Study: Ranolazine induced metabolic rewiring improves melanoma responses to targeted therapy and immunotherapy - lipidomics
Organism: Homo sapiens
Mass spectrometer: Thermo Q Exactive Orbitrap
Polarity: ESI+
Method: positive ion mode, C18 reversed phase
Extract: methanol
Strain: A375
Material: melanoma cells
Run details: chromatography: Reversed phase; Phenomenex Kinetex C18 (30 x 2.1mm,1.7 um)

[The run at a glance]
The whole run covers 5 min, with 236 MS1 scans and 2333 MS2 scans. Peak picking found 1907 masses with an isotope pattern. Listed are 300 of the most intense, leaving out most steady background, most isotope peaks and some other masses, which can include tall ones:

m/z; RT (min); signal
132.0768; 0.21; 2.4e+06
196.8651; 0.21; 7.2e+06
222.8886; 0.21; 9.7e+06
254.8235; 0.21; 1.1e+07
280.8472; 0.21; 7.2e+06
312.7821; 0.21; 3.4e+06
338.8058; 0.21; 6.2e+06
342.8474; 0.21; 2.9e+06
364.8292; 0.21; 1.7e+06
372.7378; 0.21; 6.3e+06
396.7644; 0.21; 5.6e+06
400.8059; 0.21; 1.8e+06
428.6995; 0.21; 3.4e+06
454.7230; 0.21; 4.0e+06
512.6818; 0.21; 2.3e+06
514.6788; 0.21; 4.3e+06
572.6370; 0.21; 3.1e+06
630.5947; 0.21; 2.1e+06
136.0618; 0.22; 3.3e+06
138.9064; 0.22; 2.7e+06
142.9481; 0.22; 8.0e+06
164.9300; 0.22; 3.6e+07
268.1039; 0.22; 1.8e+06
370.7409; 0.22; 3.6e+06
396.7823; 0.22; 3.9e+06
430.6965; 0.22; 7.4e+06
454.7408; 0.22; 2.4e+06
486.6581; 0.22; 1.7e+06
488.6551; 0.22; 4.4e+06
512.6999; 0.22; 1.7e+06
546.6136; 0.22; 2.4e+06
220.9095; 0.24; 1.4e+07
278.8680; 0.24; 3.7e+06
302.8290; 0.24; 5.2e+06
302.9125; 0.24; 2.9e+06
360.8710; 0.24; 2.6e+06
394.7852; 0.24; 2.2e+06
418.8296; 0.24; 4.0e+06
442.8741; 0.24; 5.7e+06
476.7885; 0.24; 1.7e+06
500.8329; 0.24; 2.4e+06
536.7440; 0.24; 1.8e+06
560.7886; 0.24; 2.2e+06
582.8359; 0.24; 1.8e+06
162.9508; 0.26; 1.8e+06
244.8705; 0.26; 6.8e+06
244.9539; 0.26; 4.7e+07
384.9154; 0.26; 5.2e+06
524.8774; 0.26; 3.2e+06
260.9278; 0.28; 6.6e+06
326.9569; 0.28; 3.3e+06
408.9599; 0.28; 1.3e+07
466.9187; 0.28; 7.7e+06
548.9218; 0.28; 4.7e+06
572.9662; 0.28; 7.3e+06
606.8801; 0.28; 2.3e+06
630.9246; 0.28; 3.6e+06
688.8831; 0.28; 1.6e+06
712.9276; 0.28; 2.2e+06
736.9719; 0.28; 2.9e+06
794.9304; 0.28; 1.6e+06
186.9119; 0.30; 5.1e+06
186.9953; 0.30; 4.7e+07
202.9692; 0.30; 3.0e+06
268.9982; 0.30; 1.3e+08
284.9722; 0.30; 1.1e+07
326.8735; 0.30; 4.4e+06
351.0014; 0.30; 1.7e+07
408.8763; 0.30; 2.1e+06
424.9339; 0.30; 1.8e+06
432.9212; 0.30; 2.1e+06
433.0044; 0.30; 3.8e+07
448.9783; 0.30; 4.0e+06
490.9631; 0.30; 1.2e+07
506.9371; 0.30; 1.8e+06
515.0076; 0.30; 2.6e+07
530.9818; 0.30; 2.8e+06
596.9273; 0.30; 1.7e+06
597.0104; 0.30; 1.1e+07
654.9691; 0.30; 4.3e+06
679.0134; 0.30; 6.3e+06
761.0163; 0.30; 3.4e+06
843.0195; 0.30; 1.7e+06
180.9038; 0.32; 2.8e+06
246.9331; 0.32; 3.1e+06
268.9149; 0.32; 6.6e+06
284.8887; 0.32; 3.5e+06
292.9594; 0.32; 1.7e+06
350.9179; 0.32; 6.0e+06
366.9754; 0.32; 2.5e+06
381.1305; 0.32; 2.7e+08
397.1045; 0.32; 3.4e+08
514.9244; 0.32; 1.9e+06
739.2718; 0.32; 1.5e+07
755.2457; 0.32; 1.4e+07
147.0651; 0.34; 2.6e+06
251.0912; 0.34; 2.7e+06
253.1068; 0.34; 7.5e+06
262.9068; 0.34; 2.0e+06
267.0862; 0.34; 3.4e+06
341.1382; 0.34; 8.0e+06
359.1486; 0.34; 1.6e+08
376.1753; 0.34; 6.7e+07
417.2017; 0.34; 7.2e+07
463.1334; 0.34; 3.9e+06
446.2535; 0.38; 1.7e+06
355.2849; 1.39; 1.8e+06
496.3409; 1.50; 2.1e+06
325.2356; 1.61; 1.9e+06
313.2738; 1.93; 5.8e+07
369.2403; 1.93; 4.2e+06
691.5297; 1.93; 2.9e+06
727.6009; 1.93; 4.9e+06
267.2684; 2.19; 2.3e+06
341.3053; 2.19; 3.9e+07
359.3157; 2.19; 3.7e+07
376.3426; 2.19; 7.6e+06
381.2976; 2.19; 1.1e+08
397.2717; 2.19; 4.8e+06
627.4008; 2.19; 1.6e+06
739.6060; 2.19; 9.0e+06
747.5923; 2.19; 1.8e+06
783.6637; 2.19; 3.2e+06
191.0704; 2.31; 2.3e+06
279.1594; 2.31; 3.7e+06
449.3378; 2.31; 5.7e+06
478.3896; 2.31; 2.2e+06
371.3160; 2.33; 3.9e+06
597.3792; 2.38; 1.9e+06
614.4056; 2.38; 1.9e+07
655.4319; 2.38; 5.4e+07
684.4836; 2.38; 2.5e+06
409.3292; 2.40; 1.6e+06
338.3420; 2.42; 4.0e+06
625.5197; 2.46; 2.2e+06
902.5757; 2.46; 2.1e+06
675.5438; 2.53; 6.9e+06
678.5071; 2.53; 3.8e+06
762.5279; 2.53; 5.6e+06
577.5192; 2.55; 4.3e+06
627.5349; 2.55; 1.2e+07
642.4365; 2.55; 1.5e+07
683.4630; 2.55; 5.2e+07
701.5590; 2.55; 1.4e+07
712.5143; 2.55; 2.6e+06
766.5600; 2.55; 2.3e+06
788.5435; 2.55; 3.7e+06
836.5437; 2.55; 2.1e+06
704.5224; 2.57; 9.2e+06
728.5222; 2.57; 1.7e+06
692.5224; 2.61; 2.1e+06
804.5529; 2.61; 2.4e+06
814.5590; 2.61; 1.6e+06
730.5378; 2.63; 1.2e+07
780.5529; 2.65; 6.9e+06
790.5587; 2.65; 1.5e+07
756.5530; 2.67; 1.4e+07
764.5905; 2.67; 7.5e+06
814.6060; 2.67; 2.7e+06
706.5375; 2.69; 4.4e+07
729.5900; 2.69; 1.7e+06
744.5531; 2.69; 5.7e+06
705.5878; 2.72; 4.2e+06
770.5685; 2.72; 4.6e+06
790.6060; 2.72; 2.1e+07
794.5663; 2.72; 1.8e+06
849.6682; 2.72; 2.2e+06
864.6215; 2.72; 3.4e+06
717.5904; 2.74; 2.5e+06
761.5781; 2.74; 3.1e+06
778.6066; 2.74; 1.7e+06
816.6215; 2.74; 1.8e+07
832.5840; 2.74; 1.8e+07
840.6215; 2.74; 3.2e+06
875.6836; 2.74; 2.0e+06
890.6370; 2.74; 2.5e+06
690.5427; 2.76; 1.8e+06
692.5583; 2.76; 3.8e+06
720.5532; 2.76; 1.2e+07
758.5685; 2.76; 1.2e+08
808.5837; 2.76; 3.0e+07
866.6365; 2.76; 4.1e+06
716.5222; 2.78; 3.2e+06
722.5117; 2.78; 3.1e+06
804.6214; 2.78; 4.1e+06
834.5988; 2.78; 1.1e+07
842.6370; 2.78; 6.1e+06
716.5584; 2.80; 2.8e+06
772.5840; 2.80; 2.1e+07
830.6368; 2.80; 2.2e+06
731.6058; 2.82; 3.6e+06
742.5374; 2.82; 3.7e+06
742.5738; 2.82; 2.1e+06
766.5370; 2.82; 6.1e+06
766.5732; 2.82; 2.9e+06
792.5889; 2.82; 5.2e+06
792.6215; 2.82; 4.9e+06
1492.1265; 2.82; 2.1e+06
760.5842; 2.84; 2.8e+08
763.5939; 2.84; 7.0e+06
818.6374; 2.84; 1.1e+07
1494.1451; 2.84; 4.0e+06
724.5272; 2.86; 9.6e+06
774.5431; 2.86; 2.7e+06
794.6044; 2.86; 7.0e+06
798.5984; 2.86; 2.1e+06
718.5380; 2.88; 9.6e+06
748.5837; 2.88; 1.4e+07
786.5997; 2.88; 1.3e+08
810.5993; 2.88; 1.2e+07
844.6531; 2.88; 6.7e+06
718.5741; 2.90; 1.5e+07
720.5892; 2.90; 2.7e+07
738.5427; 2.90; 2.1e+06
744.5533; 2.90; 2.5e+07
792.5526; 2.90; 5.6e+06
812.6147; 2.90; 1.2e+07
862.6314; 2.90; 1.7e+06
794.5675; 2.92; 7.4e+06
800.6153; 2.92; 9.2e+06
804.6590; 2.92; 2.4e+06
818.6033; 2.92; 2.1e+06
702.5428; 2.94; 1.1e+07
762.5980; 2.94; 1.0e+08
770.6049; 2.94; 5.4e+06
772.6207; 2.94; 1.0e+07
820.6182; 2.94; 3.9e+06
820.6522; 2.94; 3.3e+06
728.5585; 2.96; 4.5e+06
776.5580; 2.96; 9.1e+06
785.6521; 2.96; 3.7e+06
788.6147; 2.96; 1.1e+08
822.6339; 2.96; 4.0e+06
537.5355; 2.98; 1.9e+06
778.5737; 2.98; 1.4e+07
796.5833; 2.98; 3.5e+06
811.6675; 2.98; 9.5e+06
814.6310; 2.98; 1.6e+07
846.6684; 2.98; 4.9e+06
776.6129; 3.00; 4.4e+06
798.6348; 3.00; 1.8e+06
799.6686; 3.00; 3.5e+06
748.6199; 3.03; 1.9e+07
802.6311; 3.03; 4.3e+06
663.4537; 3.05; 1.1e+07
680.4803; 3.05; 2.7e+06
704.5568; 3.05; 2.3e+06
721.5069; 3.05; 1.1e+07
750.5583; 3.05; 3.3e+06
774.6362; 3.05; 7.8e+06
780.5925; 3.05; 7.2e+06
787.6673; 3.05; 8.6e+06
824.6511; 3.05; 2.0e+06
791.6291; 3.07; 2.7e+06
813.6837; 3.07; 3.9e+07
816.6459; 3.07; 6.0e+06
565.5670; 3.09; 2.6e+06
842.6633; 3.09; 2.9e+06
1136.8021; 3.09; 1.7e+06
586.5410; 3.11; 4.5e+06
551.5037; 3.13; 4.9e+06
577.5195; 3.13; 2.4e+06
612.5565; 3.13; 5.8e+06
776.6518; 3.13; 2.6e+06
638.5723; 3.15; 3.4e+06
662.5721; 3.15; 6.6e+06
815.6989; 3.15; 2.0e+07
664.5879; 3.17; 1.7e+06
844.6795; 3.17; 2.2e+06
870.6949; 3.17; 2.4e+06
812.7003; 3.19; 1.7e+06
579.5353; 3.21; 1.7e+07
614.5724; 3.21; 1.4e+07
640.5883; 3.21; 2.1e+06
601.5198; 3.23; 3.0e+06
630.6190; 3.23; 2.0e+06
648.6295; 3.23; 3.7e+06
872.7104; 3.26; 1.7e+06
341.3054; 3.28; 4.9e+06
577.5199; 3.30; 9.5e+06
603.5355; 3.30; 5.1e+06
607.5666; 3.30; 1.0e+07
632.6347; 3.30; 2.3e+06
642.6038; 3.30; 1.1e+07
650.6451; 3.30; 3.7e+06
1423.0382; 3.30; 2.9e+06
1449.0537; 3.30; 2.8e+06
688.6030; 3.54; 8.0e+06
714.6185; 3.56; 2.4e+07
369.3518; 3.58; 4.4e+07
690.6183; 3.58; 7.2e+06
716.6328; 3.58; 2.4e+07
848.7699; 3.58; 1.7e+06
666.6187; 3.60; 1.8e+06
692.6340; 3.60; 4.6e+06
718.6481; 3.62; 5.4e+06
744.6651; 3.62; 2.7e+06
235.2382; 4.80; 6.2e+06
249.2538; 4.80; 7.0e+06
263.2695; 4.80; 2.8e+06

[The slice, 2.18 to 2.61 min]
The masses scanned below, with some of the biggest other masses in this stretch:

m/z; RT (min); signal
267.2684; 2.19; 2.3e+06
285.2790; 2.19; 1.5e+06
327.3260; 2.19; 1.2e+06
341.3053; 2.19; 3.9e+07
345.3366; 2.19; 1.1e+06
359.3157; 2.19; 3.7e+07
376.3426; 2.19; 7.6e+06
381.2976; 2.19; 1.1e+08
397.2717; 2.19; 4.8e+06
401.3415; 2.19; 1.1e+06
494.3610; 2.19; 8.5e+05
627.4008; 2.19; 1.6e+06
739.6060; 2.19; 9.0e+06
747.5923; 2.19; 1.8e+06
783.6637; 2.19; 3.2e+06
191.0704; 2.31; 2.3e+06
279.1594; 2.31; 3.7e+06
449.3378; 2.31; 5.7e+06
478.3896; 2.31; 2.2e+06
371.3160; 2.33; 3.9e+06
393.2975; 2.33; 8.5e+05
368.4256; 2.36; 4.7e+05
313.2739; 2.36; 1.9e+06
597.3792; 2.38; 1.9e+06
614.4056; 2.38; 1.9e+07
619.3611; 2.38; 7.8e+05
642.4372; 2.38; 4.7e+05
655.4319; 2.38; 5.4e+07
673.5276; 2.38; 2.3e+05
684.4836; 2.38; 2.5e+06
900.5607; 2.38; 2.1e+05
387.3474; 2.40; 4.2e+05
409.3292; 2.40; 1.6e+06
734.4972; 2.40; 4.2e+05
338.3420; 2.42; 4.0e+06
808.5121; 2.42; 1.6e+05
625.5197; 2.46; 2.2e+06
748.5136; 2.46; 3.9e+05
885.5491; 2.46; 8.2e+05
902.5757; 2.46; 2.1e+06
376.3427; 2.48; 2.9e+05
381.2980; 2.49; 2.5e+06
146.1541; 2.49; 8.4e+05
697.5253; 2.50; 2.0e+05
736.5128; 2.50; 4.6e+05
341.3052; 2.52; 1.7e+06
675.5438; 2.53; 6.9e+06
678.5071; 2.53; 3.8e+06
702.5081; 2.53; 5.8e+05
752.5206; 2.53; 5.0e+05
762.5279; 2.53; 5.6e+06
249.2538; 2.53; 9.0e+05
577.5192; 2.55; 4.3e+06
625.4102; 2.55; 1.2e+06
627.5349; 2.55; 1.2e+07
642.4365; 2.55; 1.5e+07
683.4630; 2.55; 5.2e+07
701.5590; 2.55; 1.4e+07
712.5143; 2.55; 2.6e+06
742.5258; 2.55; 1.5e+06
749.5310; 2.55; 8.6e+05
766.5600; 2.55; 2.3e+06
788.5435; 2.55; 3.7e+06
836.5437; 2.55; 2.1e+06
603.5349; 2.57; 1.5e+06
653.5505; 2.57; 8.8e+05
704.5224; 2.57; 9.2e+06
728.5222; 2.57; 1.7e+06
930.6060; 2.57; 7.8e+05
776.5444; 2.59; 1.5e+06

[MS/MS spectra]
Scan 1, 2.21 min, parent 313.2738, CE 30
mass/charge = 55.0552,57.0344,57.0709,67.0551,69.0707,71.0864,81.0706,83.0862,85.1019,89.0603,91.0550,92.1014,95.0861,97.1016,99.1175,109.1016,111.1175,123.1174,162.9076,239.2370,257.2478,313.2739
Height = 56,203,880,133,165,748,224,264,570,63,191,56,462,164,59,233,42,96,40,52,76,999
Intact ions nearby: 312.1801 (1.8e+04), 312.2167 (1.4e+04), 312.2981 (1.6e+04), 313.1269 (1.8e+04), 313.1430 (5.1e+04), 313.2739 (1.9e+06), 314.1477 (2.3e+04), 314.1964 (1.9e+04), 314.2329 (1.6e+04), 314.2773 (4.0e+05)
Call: The ion is C19H37O3+. Estimated probability 1.00. Likely class: Glycerolipids. May be an in-source fragment.
Fragment ions:
55.0552 C4H7+
57.0344 C3H5O+
57.0709 C4H9+
67.0551 C5H7+
69.0707 C5H9+
71.0864 C5H11+
81.0706 C6H9+
83.0862 C6H11+
85.1019 C6H13+
91.0550 C7H7+
95.0861 C7H11+
97.1016 C7H13+
99.1175 C7H15+
109.1016 C8H13+
111.1175 C8H15+
123.1174 C9H15+ loss of C10H22O3
313.2739 precursor

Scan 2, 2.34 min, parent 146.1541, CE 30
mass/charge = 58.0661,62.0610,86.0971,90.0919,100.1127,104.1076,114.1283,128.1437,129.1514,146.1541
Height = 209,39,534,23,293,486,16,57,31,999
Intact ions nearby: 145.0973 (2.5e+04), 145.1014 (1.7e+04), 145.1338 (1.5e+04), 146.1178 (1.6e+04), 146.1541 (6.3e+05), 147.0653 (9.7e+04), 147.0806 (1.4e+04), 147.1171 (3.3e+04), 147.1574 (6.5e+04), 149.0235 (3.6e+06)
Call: Likely formula C8H19NO ([M+H]+, ion C8H20NO+). Estimated probability 0.90. Likely class: Organonitrogen compounds.
Fragment ions:
58.0661 C3H8N+ loss of C5H12O
62.0610 C2H8NO+ loss of C6H12
86.0971 C5H12N+ loss of C3H8O
90.0919 C4H12NO+ loss of C4H8
100.1127 C6H14N+ loss of C2H6O
104.1076 C5H14NO+ loss of C3H6
128.1437 C8H18N+ loss of H2O
146.1541 precursor
Ranked candidates for C8H19NO [M+H]+:
N-ethyl-N-propylpropan-1-amine oxide, CCC[N+]([O-])(CC)CCC, p=0.31
CCCC[N+](C)([O-])CCC (in silico), p=0.06
none of these, p=0.63

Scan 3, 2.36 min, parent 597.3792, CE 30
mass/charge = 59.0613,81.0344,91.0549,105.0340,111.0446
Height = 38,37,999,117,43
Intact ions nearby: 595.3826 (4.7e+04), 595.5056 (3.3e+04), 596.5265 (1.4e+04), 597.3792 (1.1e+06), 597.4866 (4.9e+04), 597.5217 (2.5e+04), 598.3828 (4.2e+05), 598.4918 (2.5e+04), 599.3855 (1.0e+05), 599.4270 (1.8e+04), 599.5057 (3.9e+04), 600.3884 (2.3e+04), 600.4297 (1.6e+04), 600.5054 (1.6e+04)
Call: Likely formula C36H52O7 ([M+H]+, ion C36H53O7+). This ion alone may not settle the call. Estimated probability 0.77.
Fragment ions:
91.0549 C7H7+
105.0340 C7H5O+
111.0446 C6H7O2+

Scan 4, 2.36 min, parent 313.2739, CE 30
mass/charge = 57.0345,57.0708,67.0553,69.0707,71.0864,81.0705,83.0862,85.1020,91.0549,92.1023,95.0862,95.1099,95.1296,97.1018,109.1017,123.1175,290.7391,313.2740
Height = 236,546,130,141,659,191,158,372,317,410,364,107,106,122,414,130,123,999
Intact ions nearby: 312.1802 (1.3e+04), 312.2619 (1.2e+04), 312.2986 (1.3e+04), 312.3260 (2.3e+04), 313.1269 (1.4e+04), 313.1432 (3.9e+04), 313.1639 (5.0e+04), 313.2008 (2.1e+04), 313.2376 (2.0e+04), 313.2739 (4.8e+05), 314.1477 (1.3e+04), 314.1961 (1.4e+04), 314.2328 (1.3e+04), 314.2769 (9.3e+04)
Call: The ion is C19H37O3+. Estimated probability 1.00. Likely class: Glycerolipids.
Fragment ions:
57.0345 C3H5O+
57.0708 C4H9+
67.0553 C5H7+
69.0707 C5H9+
71.0864 C5H11+
81.0705 C6H9+
83.0862 C6H11+
85.1020 C6H13+
91.0549 C7H7+
95.0862 C7H11+
97.1018 C7H13+
109.1017 C8H13+
123.1175 C9H15+ loss of C10H22O3
313.2740 precursor

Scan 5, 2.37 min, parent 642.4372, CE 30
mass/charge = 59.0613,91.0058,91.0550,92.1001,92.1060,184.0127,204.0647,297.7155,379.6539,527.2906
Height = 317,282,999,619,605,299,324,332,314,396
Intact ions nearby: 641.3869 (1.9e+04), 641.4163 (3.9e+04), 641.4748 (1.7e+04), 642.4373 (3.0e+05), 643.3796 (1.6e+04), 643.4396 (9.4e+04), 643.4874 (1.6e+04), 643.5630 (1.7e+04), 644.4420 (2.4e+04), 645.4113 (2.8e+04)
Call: The ion is C38H60NO7+. This scan alone may not settle the call. Much of the strong signal is not assigned to this ion.

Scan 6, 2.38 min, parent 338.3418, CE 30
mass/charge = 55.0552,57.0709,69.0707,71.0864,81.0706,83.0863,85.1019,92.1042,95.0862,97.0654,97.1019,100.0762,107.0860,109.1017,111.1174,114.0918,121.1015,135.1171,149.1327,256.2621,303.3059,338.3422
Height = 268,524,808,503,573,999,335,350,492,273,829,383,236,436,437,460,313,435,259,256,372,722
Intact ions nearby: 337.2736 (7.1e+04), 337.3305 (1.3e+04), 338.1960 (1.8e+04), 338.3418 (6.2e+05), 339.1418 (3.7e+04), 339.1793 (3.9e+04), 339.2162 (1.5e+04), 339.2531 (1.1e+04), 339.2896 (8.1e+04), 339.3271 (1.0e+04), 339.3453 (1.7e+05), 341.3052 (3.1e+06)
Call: C22H43NO, seen as [M+H]+: FA 22:1 amide. Double-bond position and branching are not determined. (fatty acid amide).
Fragment ions:
55.0552 C4H7+
57.0709 C4H9+
69.0707 C5H9+
71.0864 C5H11+
81.0706 C6H9+
83.0863 C6H11+
85.1019 C6H13+
95.0862 C7H11+
97.0654 C6H9O+
97.1019 C7H13+
100.0762 C5H10NO+
107.0860 C8H11+
109.1017 C8H13+
111.1174 C8H15+
114.0918 C6H12NO+
121.1015 C9H13+
135.1171 C10H15+
149.1327 C11H17+
303.3059 C22H39+ loss of H2O + NH3
338.3422 precursor

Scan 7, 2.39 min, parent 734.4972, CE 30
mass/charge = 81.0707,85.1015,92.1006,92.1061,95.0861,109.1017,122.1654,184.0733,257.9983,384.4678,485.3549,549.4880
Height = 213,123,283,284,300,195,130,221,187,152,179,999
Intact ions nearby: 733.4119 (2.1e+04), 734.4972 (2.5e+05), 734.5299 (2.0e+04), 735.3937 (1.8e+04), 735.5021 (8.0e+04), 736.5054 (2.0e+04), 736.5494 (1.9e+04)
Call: [M+H]+ of PS 32:1, C38H72NO10P (rule-based lipid annotation). Only the total of carbons and double bonds is known.
Fragment ions:
81.0707 C6H9+
85.1015 C6H13+
95.0861 C7H11+
109.1017 C8H13+

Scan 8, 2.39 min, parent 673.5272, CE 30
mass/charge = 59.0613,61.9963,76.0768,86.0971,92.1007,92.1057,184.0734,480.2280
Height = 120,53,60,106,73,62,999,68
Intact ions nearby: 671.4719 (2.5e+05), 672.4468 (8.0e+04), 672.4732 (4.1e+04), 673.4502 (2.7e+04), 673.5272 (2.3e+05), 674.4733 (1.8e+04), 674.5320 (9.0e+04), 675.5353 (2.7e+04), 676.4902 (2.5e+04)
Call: sphingomyelin; SM 32:2;O2; C37H73N2O6P; [M+H]+.
Fragment ions:
59.0613 C2H7N2+
76.0768 C3H10NO+
86.0971 C5H12N+
184.0734 C5H15NO4P+

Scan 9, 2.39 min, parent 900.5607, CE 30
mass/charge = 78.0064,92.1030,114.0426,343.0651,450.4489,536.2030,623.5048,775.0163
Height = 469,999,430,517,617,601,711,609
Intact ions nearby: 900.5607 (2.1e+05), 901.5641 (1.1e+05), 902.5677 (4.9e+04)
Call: Level 3: PI 38:6 | C47H79O13P | [M+NH4]+.
Fragment ions:
343.0651 C7H20O13P+
536.2030 C23H37O12P+•

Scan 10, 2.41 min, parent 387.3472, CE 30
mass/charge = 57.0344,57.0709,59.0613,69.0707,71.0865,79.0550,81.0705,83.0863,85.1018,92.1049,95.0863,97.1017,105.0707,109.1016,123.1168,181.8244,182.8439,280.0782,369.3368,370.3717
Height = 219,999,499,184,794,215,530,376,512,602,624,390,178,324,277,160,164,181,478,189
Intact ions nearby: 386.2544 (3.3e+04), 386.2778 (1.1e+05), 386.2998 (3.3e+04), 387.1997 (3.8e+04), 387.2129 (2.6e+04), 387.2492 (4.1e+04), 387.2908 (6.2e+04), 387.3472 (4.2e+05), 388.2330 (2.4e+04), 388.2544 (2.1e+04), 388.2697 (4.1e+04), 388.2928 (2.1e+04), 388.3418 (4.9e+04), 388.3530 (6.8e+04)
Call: Probably MG 20:0, C23H46O4, as [M+H]+. Estimated probability 0.89.
Fragment ions:
57.0344 C3H5O+
57.0709 C4H9+
69.0707 C5H9+
71.0865 C5H11+
79.0550 C6H7+
81.0705 C6H9+
83.0863 C6H11+
85.1018 C6H13+
95.0863 C7H11+
97.1017 C7H13+
105.0707 C8H9+
109.1016 C8H13+
123.1168 C9H15+

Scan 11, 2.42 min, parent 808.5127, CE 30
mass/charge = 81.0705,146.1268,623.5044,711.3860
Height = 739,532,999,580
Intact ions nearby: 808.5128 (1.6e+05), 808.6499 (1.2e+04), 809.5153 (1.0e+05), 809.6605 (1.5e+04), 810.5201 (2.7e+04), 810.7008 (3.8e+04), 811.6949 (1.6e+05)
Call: Tentative composition C44H75NO10P+.

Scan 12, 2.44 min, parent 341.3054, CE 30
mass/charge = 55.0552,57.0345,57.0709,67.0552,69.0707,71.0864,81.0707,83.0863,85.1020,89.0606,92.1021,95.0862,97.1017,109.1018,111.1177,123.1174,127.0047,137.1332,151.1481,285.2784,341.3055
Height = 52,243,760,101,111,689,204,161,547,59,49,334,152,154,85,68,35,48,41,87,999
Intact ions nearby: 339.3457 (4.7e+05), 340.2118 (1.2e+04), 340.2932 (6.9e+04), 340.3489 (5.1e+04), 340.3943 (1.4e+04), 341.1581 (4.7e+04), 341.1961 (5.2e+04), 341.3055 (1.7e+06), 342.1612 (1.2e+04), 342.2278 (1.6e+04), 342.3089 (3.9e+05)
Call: Tentatively the lipid MG 18:0 (C21H42O4, [M+H-H2O]+). Estimated probability 0.52.
Fragment ions:
55.0552 C4H7+
57.0345 C3H5O+
57.0709 C4H9+
67.0552 C5H7+
69.0707 C5H9+
71.0864 C5H11+
81.0707 C6H9+
83.0863 C6H11+
85.1020 C6H13+
95.0862 C7H11+
97.1017 C7H13+
109.1018 C8H13+
111.1177 C8H15+
123.1174 C9H15+
137.1332 C10H17+
151.1481 C11H19+ loss of C10H22O3
341.3055 precursor

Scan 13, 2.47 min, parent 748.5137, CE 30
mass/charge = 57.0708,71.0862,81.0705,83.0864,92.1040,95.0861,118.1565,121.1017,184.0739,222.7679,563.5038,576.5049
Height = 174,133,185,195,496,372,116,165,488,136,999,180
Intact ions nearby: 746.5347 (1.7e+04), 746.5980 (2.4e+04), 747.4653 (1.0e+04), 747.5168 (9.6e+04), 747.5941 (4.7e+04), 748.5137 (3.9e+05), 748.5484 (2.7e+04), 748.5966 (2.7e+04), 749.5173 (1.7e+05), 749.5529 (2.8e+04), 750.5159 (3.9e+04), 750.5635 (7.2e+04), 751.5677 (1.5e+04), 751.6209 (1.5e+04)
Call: Level 3: PS 33:1 | C39H74NO10P | [M+H]+.
Fragment ions:
57.0708 C4H9+
71.0862 C5H11+
81.0705 C6H9+
83.0864 C6H11+
95.0861 C7H11+
121.1017 C9H13+

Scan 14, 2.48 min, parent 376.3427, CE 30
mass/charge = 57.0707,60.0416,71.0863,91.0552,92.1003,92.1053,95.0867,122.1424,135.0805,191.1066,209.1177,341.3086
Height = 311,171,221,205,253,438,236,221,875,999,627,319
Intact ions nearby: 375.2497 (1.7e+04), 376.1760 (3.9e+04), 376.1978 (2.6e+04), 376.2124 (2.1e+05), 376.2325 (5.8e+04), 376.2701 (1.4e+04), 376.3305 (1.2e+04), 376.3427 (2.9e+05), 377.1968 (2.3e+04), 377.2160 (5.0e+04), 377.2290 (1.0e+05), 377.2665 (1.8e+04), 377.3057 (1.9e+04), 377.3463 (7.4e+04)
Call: The ion is C21H46NO4+. The spectrum may be mixed.

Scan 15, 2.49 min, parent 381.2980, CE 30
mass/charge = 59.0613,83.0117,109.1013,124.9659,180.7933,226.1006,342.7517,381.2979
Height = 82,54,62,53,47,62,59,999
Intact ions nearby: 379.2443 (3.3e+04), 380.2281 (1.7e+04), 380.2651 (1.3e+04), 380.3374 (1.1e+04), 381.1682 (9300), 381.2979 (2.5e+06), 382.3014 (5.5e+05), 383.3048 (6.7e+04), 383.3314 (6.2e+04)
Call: The ion is C21H42NaO4+. This ion alone may not settle the call.

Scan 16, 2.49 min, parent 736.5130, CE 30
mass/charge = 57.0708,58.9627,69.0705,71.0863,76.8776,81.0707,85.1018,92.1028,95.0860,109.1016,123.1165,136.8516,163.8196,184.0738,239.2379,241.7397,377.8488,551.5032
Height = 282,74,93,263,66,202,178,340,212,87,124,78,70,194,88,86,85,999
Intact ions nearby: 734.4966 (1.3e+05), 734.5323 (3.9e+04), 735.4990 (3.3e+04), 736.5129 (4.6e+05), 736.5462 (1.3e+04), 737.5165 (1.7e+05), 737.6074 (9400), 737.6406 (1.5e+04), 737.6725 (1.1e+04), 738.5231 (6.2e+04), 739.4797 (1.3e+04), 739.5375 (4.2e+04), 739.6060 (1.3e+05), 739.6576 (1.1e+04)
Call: phosphatidylserine; PS 32:0; C38H74NO10P; [M+H]+.
Fragment ions:
57.0708 C4H9+
69.0705 C5H9+
71.0863 C5H11+
81.0707 C6H9+
85.1018 C6H13+
95.0860 C7H11+
109.1016 C8H13+
239.2379 C16H31O+

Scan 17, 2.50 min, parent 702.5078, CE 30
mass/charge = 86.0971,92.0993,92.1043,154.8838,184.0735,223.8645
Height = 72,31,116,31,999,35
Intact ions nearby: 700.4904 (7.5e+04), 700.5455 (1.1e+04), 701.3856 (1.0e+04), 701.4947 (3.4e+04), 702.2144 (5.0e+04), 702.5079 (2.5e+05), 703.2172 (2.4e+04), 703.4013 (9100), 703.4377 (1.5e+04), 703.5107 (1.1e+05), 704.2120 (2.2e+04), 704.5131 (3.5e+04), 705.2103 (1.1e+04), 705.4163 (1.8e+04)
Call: Lipid: PC 30:2 (C38H72NO8P, [M+H]+).
Fragment ions:
86.0971 C5H12N+
184.0735 C5H15NO4P+

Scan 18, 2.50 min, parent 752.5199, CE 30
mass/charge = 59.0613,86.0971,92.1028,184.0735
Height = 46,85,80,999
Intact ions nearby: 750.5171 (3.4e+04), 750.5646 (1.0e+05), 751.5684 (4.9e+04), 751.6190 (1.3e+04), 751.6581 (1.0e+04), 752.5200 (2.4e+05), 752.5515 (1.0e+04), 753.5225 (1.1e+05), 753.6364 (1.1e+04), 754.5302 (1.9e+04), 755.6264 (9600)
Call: Lipid: PC 34:5 (C42H74NO8P, [M+H]+).
Fragment ions:
86.0971 C5H12N+
184.0735 C5H15NO4P+

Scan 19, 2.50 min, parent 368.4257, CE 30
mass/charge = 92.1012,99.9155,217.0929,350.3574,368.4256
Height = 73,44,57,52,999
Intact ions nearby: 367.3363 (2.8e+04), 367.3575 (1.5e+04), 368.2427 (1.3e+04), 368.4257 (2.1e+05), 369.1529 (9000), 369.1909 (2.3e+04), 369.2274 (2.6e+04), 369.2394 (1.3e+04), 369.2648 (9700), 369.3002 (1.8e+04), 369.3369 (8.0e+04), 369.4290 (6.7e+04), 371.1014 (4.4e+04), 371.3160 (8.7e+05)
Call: Tentative composition C25H54N+.

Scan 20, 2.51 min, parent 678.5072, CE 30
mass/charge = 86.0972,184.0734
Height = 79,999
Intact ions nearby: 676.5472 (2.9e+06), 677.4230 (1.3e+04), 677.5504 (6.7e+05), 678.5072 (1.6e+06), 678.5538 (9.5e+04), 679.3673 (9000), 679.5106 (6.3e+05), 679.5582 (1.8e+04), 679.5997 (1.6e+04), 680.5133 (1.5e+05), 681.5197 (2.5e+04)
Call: Level 3: PC 28:0 | C36H72NO8P | [M+H]+.
Fragment ions:
86.0972 C5H12N+
184.0734 C5H15NO4P+

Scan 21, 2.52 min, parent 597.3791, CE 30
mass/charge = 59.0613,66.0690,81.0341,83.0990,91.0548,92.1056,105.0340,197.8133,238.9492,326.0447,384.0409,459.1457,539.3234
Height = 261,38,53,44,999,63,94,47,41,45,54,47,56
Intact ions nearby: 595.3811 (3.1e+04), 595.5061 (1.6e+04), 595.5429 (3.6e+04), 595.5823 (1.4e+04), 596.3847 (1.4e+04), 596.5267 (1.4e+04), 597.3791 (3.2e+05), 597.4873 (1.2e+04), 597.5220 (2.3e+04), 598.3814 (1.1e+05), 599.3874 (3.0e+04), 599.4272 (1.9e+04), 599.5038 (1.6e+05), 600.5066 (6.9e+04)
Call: Tentative composition C36H53O7+. This ion alone may not settle the call. Estimated probability 0.84.
Fragment ions:
81.0341 C5H5O+
91.0548 C7H7+
105.0340 C7H5O+

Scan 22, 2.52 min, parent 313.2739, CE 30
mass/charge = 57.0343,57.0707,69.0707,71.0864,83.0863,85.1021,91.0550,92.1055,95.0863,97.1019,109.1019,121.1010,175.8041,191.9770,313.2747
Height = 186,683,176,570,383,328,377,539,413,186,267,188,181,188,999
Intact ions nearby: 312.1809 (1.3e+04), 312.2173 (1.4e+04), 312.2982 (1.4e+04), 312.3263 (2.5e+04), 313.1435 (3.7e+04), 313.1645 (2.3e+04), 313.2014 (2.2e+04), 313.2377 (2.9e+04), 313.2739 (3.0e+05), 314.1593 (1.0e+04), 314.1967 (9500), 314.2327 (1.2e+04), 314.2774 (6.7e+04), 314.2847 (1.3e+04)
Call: Probably MG 16:0, C19H38O4, as [M+H-H2O]+. Estimated probability 0.76.
Fragment ions:
57.0343 C3H5O+
57.0707 C4H9+
69.0707 C5H9+
71.0864 C5H11+
83.0863 C6H11+
85.1021 C6H13+
91.0550 C7H7+
95.0863 C7H11+
97.1019 C7H13+
109.1019 C8H13+
121.1010 C9H13+
313.2747 precursor

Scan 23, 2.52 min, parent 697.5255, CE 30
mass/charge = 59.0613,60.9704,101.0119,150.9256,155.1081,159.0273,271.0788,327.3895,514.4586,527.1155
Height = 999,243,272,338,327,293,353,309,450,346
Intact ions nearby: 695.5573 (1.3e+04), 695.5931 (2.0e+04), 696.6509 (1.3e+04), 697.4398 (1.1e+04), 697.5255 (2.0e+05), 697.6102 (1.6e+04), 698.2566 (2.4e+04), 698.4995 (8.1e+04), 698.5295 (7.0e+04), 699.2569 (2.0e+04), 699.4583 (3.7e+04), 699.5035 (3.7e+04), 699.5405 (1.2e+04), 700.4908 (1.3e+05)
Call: The ion is C37H75N2NaO6P+. This ion alone may not settle the call. Estimated probability 0.98.
Fragment ions:
59.0613 C2H7N2+
155.1081 C9H15O2+

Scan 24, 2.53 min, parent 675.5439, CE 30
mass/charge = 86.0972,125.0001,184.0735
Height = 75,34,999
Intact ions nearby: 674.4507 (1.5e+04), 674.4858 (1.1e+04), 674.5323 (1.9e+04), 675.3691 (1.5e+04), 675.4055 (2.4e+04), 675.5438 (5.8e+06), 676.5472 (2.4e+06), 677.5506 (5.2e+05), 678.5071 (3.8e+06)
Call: [M+H]+ of SM 32:1;O2, C37H75N2O6P (rule-based lipid annotation).
Fragment ions:
86.0972 C5H12N+
184.0735 C5H15NO4P+

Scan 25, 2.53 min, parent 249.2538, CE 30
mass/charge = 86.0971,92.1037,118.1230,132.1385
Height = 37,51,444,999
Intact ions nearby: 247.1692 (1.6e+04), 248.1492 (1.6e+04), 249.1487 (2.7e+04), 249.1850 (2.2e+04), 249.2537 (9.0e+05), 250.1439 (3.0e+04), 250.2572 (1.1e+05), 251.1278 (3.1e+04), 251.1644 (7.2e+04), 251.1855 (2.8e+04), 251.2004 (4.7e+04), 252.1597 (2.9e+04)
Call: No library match. Formula: undetermined. Low-mass fragments fit 132.1385 C7H18NO+, 118.1230 C6H16NO+.

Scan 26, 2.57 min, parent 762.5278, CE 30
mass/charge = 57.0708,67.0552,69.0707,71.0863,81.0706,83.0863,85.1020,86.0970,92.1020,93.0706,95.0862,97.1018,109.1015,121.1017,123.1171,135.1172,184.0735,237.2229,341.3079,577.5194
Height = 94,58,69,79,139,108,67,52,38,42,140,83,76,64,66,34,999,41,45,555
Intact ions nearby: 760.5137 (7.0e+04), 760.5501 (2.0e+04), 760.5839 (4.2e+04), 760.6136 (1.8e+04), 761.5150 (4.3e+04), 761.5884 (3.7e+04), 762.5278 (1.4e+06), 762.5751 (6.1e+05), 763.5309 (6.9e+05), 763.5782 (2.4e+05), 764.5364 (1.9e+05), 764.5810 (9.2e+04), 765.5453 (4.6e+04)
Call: phosphatidylserine; PS 34:1; C40H76NO10P; [M+H]+.
Fragment ions:
57.0708 C4H9+
67.0552 C5H7+
69.0707 C5H9+
71.0863 C5H11+
81.0706 C6H9+
83.0863 C6H11+
85.1020 C6H13+
93.0706 C7H9+
95.0862 C7H11+
97.1018 C7H13+
109.1015 C8H13+
121.1017 C9H13+
123.1171 C9H15+
237.2229 C16H29O+
341.3079 C21H41O3+

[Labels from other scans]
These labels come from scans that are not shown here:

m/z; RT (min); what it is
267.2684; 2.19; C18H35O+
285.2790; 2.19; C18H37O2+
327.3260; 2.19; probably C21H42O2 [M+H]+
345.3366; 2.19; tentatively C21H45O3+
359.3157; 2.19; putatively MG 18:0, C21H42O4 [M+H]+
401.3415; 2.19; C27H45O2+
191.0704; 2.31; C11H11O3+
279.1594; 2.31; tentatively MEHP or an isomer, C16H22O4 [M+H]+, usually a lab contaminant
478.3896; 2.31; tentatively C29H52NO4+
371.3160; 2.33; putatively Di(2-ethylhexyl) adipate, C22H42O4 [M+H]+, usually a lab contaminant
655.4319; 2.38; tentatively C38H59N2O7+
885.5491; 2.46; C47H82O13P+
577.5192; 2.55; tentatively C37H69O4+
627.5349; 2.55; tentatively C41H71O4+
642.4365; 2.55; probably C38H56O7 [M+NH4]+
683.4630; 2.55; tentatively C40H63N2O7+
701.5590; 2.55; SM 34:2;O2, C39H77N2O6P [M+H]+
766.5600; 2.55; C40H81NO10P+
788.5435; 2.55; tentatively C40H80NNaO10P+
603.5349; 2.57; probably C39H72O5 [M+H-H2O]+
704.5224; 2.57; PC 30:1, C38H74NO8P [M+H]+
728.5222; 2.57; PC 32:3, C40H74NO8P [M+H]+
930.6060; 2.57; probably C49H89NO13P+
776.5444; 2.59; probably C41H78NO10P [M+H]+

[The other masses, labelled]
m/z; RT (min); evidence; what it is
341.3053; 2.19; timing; probably [M+H-H2O]+ of the molecule that gives 359.3157 (putatively MG 18:0)
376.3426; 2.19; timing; probably [M+NH4]+ of the molecule that gives 359.3157 (putatively MG 18:0)
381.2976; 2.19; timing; probably [M+Na]+ of the molecule that gives 359.3157 (putatively MG 18:0)
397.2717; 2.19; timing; probably [M+K]+ of the molecule that gives 359.3157 (putatively MG 18:0)
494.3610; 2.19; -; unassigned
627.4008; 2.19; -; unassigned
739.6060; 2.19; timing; probably [2M+Na]+ of the molecule that gives 359.3157 (putatively MG 18:0)
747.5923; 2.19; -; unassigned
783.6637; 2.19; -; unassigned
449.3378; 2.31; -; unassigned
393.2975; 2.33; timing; probably [M+Na]+ of the molecule that gives 371.3160 (putatively Di(2-ethylhexyl) adipate), usually a lab contaminant
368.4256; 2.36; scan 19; tentatively C25H54N+
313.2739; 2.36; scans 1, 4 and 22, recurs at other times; likely MG 16:0, C19H38O4 [M+H-H2O]+ (perhaps background, or a peak's tail)
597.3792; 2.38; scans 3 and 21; probably C36H52O7 [M+H]+
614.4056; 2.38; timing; probably [M+NH4]+ of the molecule that gives 597.3792 (C36H52O7)
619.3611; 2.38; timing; probably [M+Na]+ of the molecule that gives 597.3792 (C36H52O7)
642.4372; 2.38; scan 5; probably C38H60NO7+ (the spectrum may be mixed)
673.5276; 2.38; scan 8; SM 32:2;O2, C37H73N2O6P [M+H]+
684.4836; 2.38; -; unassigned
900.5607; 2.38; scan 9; PI 38:6, C47H79O13P [M+NH4]+
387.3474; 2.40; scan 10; likely MG 20:0, C23H46O4 [M+H]+
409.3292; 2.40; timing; probably [M+Na]+ of the molecule that gives 387.3474 (likely MG 20:0)
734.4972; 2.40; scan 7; PS 32:1, C38H72NO10P [M+H]+
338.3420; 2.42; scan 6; putatively FA 22:1 amide, C22H43NO [M+H]+, usually a lab contaminant
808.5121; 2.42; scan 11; tentatively C44H75NO10P+
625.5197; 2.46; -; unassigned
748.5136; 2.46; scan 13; PS 33:1, C39H74NO10P [M+H]+
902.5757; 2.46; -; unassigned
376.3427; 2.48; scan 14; probably C21H46NO4+ (the spectrum may be mixed)
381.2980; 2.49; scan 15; probably C21H42NaO4+
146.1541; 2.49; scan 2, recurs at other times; probably C8H19NO [M+H]+ (perhaps background, or a peak's tail)
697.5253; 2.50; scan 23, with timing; probably [M+Na]+ of the molecule that gives 675.5438 (SM 32:1;O2)
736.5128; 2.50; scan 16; PS 32:0, C38H74NO10P [M+H]+
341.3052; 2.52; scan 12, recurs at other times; tentatively MG 18:0, C21H42O4 [M+H-H2O]+ (perhaps background, or a peak's tail)
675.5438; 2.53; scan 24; SM 32:1;O2, C37H75N2O6P [M+H]+
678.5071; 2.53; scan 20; PC 28:0, C36H72NO8P [M+H]+
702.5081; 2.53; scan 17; PC 30:2, C38H72NO8P [M+H]+
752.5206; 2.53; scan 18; PC 34:5, C42H74NO8P [M+H]+
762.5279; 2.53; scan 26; PS 34:1, C40H76NO10P [M+H]+
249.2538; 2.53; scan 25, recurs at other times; unassigned (perhaps background, or a peak's tail)
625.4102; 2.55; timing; probably [M+H]+ of the molecule that gives 642.4365 (C38H56O7)
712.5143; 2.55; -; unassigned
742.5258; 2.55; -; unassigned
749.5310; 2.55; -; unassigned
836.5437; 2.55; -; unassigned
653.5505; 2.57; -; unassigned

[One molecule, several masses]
- At 2.19 min, 6 masses probably come from one molecule, putatively MG 18:0 (C21H42O4): 359.3157 [M+H]+, 381.2976 [M+Na]+, 376.3426 [M+NH4]+, 397.2717 [M+K]+, 341.3053 [M+H-H2O]+ and 739.6060 [2M+Na]+.
- At 2.33 min, 2 masses probably come from one molecule, putatively Di(2-ethylhexyl) adipate (C22H42O4), usually a lab contaminant: 371.3160 [M+H]+ and 393.2975 [M+Na]+.
- At 2.38 min, 3 masses probably come from one molecule, C36H52O7: 597.3792 [M+H]+, 619.3611 [M+Na]+ and 614.4056 [M+NH4]+.
- At 2.40 min, 2 masses probably come from one molecule, likely MG 20:0 (C23H46O4): 387.3474 [M+H]+ and 409.3292 [M+Na]+.
- At 2.53 min, 2 masses probably come from one molecule, SM 32:1;O2 (C37H75N2O6P): 675.5438 [M+H]+ and 697.5253 [M+Na]+.
- At 2.55 min, 2 masses probably come from one molecule, C38H56O7: 642.4365 [M+NH4]+ and 625.4102 [M+H]+.